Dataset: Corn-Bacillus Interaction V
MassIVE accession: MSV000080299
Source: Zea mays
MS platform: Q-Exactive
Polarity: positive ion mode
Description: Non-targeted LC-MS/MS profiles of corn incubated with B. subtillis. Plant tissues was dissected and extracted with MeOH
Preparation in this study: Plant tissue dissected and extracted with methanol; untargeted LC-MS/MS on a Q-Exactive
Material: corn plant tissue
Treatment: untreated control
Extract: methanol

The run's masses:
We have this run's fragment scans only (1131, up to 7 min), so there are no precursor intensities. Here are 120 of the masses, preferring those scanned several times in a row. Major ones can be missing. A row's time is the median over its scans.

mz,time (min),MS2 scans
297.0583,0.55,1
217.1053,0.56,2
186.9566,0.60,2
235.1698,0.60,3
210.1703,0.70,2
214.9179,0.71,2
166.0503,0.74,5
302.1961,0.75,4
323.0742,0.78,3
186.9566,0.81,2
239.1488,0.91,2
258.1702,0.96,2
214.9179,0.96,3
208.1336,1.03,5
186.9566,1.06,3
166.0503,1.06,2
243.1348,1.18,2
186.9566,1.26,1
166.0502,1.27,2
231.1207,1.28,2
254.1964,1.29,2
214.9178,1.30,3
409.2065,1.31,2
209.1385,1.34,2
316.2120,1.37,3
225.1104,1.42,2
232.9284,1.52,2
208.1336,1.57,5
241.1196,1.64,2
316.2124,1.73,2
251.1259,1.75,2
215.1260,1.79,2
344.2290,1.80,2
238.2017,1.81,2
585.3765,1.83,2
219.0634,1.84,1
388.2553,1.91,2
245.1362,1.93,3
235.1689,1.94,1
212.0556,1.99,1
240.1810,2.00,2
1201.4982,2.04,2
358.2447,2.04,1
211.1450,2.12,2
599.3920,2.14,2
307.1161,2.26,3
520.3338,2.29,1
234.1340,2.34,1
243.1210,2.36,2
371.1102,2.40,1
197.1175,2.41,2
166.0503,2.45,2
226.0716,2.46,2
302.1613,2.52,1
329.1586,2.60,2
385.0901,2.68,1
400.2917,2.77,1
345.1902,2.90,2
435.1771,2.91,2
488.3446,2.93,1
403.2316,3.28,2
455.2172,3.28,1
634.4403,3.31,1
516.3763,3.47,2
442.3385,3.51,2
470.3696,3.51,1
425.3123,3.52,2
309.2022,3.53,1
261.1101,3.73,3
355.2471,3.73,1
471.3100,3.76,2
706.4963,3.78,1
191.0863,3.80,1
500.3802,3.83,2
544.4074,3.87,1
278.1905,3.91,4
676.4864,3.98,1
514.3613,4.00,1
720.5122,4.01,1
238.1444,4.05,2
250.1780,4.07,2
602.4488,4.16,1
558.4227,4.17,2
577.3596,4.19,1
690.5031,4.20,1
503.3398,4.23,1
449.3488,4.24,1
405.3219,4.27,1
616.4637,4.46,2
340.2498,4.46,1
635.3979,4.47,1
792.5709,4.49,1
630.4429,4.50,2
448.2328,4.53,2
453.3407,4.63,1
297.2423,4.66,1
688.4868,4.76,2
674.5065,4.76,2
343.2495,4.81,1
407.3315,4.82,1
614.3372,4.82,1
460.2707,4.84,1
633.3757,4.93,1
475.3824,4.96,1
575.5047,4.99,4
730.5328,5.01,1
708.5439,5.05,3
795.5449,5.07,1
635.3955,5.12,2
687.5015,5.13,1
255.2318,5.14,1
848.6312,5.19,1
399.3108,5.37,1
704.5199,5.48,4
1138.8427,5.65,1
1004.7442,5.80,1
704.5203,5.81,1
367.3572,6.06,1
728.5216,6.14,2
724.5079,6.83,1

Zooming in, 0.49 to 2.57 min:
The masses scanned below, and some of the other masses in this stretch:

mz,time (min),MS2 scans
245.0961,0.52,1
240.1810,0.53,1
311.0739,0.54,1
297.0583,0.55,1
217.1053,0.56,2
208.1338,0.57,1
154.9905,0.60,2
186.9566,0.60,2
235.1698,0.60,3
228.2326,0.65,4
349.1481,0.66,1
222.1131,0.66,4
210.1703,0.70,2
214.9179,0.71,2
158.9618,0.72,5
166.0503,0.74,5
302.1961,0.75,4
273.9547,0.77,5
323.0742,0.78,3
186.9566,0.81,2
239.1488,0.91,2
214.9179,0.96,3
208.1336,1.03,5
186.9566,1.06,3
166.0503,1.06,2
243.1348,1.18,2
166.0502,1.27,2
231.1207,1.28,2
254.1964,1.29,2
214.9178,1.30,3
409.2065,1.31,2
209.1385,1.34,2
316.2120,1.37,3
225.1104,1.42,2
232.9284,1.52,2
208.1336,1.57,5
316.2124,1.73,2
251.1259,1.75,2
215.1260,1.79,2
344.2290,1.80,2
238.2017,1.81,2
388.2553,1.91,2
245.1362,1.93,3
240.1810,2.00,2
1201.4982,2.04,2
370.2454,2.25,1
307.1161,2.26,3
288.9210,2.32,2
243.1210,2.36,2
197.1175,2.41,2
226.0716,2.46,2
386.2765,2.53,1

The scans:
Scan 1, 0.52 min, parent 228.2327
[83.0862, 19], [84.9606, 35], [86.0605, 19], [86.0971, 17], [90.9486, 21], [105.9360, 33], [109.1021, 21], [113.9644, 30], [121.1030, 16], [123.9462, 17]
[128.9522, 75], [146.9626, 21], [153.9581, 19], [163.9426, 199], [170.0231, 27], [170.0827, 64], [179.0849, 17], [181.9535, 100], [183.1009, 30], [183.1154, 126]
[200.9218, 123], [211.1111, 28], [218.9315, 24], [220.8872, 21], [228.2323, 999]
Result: Best ion formula, uncertain: C14H30NO+. A better scan would help confirm this.

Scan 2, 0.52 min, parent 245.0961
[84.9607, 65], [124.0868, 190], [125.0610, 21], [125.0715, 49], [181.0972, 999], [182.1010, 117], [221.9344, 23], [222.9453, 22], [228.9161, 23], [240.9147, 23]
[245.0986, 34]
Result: Best ion formula, uncertain: C10H17N2O3S+. Another ion of the same compound would help confirm this. (p = 0.59).
Peak formulas, by exact mass: 125.0715 C6H9N2O+ | 181.0972 C9H13N2O2+ (loss of CH4OS)

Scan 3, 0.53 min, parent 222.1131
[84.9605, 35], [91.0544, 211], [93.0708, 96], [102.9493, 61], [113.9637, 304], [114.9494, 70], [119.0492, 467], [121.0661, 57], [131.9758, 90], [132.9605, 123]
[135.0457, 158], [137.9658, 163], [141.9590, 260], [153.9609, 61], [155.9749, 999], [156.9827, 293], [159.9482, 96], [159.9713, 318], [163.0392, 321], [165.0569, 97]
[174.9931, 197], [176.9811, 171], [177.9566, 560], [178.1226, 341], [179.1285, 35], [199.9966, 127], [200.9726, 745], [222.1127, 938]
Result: Ion formula C12H16NO3+; adduct and structure open. Some main peaks are unassigned, so the spectrum may be mixed.

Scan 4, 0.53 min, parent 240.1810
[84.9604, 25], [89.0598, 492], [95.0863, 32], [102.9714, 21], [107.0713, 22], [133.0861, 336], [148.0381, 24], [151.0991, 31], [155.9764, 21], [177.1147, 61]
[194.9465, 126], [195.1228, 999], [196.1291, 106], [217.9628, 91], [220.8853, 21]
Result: Ion C10H26NO5+, likely [M+NH4]+ of C10H22O5; structure open. (p = 0.75). Likely class: Organooxygen compounds.
Peak formulas, by exact mass: 89.0598 C4H9O2+ | 195.1228 C8H19O5+ (loss of C2H7N)
Possible structures for C10H22O5 [M+NH4]+ (probability): 3,6,9,12-Tetraoxatetradecan-1-ol, CCOCCOCCOCCOCCO, p=48% | none of these, p=52%

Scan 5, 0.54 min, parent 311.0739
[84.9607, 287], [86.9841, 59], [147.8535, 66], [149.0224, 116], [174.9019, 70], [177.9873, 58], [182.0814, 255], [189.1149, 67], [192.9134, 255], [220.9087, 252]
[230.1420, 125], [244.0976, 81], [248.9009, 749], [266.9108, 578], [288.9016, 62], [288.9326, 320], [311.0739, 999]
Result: Ion C12H16NaO8+, likely [M+Na]+ of C12H16O8; structure open. Some main peaks are unassigned, so the spectrum may be mixed.

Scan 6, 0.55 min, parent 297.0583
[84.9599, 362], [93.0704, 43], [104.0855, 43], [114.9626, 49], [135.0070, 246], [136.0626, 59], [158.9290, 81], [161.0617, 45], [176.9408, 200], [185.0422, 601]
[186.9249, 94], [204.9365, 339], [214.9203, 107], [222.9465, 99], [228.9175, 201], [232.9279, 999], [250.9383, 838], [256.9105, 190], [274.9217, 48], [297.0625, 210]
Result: Best ion formula, uncertain: C11H14NaO8+. A better scan would help confirm this. Some main peaks are unassigned, so the spectrum may be mixed.

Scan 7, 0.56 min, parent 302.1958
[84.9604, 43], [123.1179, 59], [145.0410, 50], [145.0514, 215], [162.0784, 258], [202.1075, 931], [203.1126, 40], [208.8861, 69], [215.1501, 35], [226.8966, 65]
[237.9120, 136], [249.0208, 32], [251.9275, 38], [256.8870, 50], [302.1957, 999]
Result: Ion C15H28NO5+, likely [M+H]+ of C15H27NO5; structure open. A better scan would help confirm this. (p = 0.78).
Peak formulas, by exact mass: 123.1179 C9H15+ | 145.0514 C9H7NO+• | 202.1075 C9H16NO4+ | 302.1957 C15H28NO5+ precursor
Possible structures for C15H27NO5 [M+H]+ (probability): CC1(C)CC(O)CC(C)(C)N1CCOC(=O)CCC(=O)O, p=42% | none of these, p=58%

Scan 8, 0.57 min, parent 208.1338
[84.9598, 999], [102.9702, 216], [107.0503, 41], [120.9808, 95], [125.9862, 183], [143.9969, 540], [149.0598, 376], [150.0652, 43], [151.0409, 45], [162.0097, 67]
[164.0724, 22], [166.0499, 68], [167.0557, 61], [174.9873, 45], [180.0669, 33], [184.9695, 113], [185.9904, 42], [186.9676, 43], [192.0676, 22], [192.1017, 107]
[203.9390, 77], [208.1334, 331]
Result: Best ion formula, uncertain: C12H18NO2+. Some main peaks are unassigned, so the spectrum may be mixed.

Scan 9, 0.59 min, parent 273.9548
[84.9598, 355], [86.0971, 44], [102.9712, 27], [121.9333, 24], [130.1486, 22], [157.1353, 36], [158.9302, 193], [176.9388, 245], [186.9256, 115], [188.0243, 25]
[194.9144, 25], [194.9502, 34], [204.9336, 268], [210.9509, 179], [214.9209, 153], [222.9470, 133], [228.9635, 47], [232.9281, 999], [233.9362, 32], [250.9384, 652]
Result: Likely inorganic or metal-containing ion. (p = 0.80)

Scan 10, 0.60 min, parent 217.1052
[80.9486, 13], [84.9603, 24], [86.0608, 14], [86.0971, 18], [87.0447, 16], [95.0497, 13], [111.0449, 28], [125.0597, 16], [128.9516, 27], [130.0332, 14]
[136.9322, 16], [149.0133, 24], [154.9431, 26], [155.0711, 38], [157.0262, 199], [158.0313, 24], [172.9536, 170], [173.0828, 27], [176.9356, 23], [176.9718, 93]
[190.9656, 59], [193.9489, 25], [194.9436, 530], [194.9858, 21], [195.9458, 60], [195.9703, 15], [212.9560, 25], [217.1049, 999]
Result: Likely inorganic or metal-containing ion. A better scan would help confirm this. (p = 0.78)

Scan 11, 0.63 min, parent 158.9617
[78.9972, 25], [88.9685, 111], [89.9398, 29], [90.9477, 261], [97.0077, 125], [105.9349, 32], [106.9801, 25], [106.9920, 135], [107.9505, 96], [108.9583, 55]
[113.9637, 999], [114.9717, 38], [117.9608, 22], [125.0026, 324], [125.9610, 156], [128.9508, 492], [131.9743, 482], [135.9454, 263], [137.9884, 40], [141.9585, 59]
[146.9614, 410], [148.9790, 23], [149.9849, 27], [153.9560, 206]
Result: Likely salt cluster ion. (p = 0.80)

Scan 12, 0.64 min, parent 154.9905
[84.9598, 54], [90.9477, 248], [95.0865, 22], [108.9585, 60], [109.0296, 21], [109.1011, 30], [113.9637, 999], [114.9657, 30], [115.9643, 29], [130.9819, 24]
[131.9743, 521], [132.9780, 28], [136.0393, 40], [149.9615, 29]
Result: Likely inorganic or metal-containing ion. (p = 0.80)

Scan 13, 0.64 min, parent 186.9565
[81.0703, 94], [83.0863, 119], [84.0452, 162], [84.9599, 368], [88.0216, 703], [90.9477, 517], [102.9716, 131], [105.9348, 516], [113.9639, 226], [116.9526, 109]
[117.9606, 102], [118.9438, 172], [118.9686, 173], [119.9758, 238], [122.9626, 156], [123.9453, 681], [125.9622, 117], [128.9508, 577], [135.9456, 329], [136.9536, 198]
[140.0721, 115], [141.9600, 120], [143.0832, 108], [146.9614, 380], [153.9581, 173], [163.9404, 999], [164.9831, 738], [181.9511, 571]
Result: Likely inorganic or metal-containing ion. (p = 0.80)

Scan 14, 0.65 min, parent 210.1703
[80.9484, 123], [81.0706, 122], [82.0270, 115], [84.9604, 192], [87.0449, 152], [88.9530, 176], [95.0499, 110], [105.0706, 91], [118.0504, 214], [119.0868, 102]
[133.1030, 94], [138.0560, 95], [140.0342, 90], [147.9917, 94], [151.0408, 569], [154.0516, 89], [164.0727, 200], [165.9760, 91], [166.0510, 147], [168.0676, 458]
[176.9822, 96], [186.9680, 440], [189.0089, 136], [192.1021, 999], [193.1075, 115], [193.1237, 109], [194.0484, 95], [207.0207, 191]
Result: No annotation.

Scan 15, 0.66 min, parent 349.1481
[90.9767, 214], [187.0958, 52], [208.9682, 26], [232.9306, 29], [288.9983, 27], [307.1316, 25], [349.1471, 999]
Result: Best ion formula, uncertain: C13H26NaO9+. A better scan would help confirm this.

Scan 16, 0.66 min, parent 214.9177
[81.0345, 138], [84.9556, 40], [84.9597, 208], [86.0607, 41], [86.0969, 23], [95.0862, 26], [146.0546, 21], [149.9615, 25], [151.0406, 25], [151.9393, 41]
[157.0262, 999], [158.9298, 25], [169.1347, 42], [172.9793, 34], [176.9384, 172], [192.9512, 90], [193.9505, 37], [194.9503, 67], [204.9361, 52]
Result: Likely inorganic or metal-containing ion. (p = 0.80)

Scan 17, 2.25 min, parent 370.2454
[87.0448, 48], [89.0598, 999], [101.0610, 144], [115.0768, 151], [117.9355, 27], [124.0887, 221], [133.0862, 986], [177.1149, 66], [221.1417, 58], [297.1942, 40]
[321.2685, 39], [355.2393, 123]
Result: Ion C16H36NO8+, likely [M+NH4]+ of C16H32O8; structure open. (p = 0.86).
Peak formulas, by exact mass: 87.0448 C4H7O2+ | 89.0598 C4H9O2+ | 133.0862 C6H13O3+
Possible structures (probability): 1,4,7,10,13,16,19,22-octaoxacyclotetracosane, C1COCCOCCOCCOCCOCCOCCOCCO1 as [M+NH4]+, p=35% | NCCOCCOCCOCCOCCOCCOCCOCCO as [M+H]+, p=4% | none of these, p=61%

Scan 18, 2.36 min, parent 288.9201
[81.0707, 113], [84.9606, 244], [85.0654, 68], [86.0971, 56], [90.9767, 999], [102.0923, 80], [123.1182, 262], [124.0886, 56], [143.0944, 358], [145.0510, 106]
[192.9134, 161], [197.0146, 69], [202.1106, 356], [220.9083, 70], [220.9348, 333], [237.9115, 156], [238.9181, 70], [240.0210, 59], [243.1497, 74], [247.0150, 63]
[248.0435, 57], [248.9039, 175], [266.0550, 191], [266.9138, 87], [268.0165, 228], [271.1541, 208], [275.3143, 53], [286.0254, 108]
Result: Likely inorganic or metal-containing ion. A better scan would help confirm this. (p = 0.77)

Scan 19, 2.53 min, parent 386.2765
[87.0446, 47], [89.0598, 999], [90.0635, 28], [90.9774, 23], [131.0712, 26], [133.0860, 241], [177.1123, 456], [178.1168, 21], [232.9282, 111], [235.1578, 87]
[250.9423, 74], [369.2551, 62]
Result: Low-mass fragments fit 89.0598 C4H9O2+.

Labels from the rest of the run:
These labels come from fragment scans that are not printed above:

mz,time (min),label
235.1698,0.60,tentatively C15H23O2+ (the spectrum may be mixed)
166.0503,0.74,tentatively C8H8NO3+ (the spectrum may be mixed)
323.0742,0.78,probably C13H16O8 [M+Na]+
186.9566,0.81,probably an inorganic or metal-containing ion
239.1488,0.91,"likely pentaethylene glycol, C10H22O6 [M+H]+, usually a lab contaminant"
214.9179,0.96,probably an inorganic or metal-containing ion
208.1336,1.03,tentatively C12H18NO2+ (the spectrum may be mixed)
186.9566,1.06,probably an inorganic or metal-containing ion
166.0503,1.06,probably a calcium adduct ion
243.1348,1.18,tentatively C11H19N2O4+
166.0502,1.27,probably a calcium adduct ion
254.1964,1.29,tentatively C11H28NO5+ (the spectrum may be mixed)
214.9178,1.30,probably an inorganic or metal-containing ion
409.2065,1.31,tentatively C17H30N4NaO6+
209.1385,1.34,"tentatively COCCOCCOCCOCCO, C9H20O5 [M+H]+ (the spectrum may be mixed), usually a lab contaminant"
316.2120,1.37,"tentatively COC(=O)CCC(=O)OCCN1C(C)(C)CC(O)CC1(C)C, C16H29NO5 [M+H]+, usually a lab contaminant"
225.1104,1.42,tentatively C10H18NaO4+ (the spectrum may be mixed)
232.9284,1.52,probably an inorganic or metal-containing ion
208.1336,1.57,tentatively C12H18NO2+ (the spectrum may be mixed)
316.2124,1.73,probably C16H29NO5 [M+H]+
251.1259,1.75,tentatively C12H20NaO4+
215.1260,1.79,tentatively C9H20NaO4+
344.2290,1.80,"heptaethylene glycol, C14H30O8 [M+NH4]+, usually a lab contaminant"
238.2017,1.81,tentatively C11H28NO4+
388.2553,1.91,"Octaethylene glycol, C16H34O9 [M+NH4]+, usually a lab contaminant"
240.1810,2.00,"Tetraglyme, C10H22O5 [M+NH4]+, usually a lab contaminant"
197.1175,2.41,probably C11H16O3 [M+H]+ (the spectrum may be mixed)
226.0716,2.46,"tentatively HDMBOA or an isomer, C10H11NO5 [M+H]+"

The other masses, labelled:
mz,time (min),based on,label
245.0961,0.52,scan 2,tentatively C10H17N2O3S+
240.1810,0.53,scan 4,probably C10H22O5 [M+NH4]+
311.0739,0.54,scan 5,probably C12H16O8 [M+Na]+ (the spectrum may be mixed)
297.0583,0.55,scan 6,tentatively C11H14NaO8+ (the spectrum may be mixed)
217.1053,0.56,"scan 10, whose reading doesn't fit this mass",no label
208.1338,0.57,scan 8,tentatively C12H18NO2+ (the spectrum may be mixed)
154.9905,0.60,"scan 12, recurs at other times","probably an inorganic or metal-containing ion (perhaps background, or a peak's tail)"
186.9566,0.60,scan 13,probably an inorganic or metal-containing ion
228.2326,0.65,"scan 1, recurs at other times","tentatively C14H30NO+ (perhaps background, or a peak's tail)"
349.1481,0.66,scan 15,tentatively C13H26NaO9+
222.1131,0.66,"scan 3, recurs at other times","probably C12H16NO3+ (the spectrum may be mixed) (perhaps background, or a peak's tail)"
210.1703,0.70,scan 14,no label
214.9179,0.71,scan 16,probably an inorganic or metal-containing ion
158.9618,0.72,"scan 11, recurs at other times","probably a salt cluster ion (perhaps background, or a peak's tail)"
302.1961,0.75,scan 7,probably C15H27NO5 [M+H]+
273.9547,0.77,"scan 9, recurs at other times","probably an inorganic or metal-containing ion (perhaps background, or a peak's tail)"
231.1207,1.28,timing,"probably [M+Na]+ of the molecule that gives 209.1385 (tentatively COCCOCCOCCOCCO), usually a lab contaminant"
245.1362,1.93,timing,"probably [M+Na]+ of the molecule that gives 240.1810 (Tetraglyme), usually a lab contaminant"
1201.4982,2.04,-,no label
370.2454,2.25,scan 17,probably C16H32O8 [M+NH4]+
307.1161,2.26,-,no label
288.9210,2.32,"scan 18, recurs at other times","probably an inorganic or metal-containing ion (perhaps background, or a peak's tail)"
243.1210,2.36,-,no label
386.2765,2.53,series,"likely an ethoxylated polymer, one of a series with steps of C2H4O"

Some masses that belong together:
- At 1.34 min, 2 masses probably come from one molecule, tentatively COCCOCCOCCOCCO (C9H20O5), usually a lab contaminant: 209.1385 [M+H]+ and 231.1207 [M+Na]+.
- At 2.00 min, 2 masses probably come from one molecule, Tetraglyme (C10H22O5), usually a lab contaminant: 240.1810 [M+NH4]+ and 245.1362 [M+Na]+.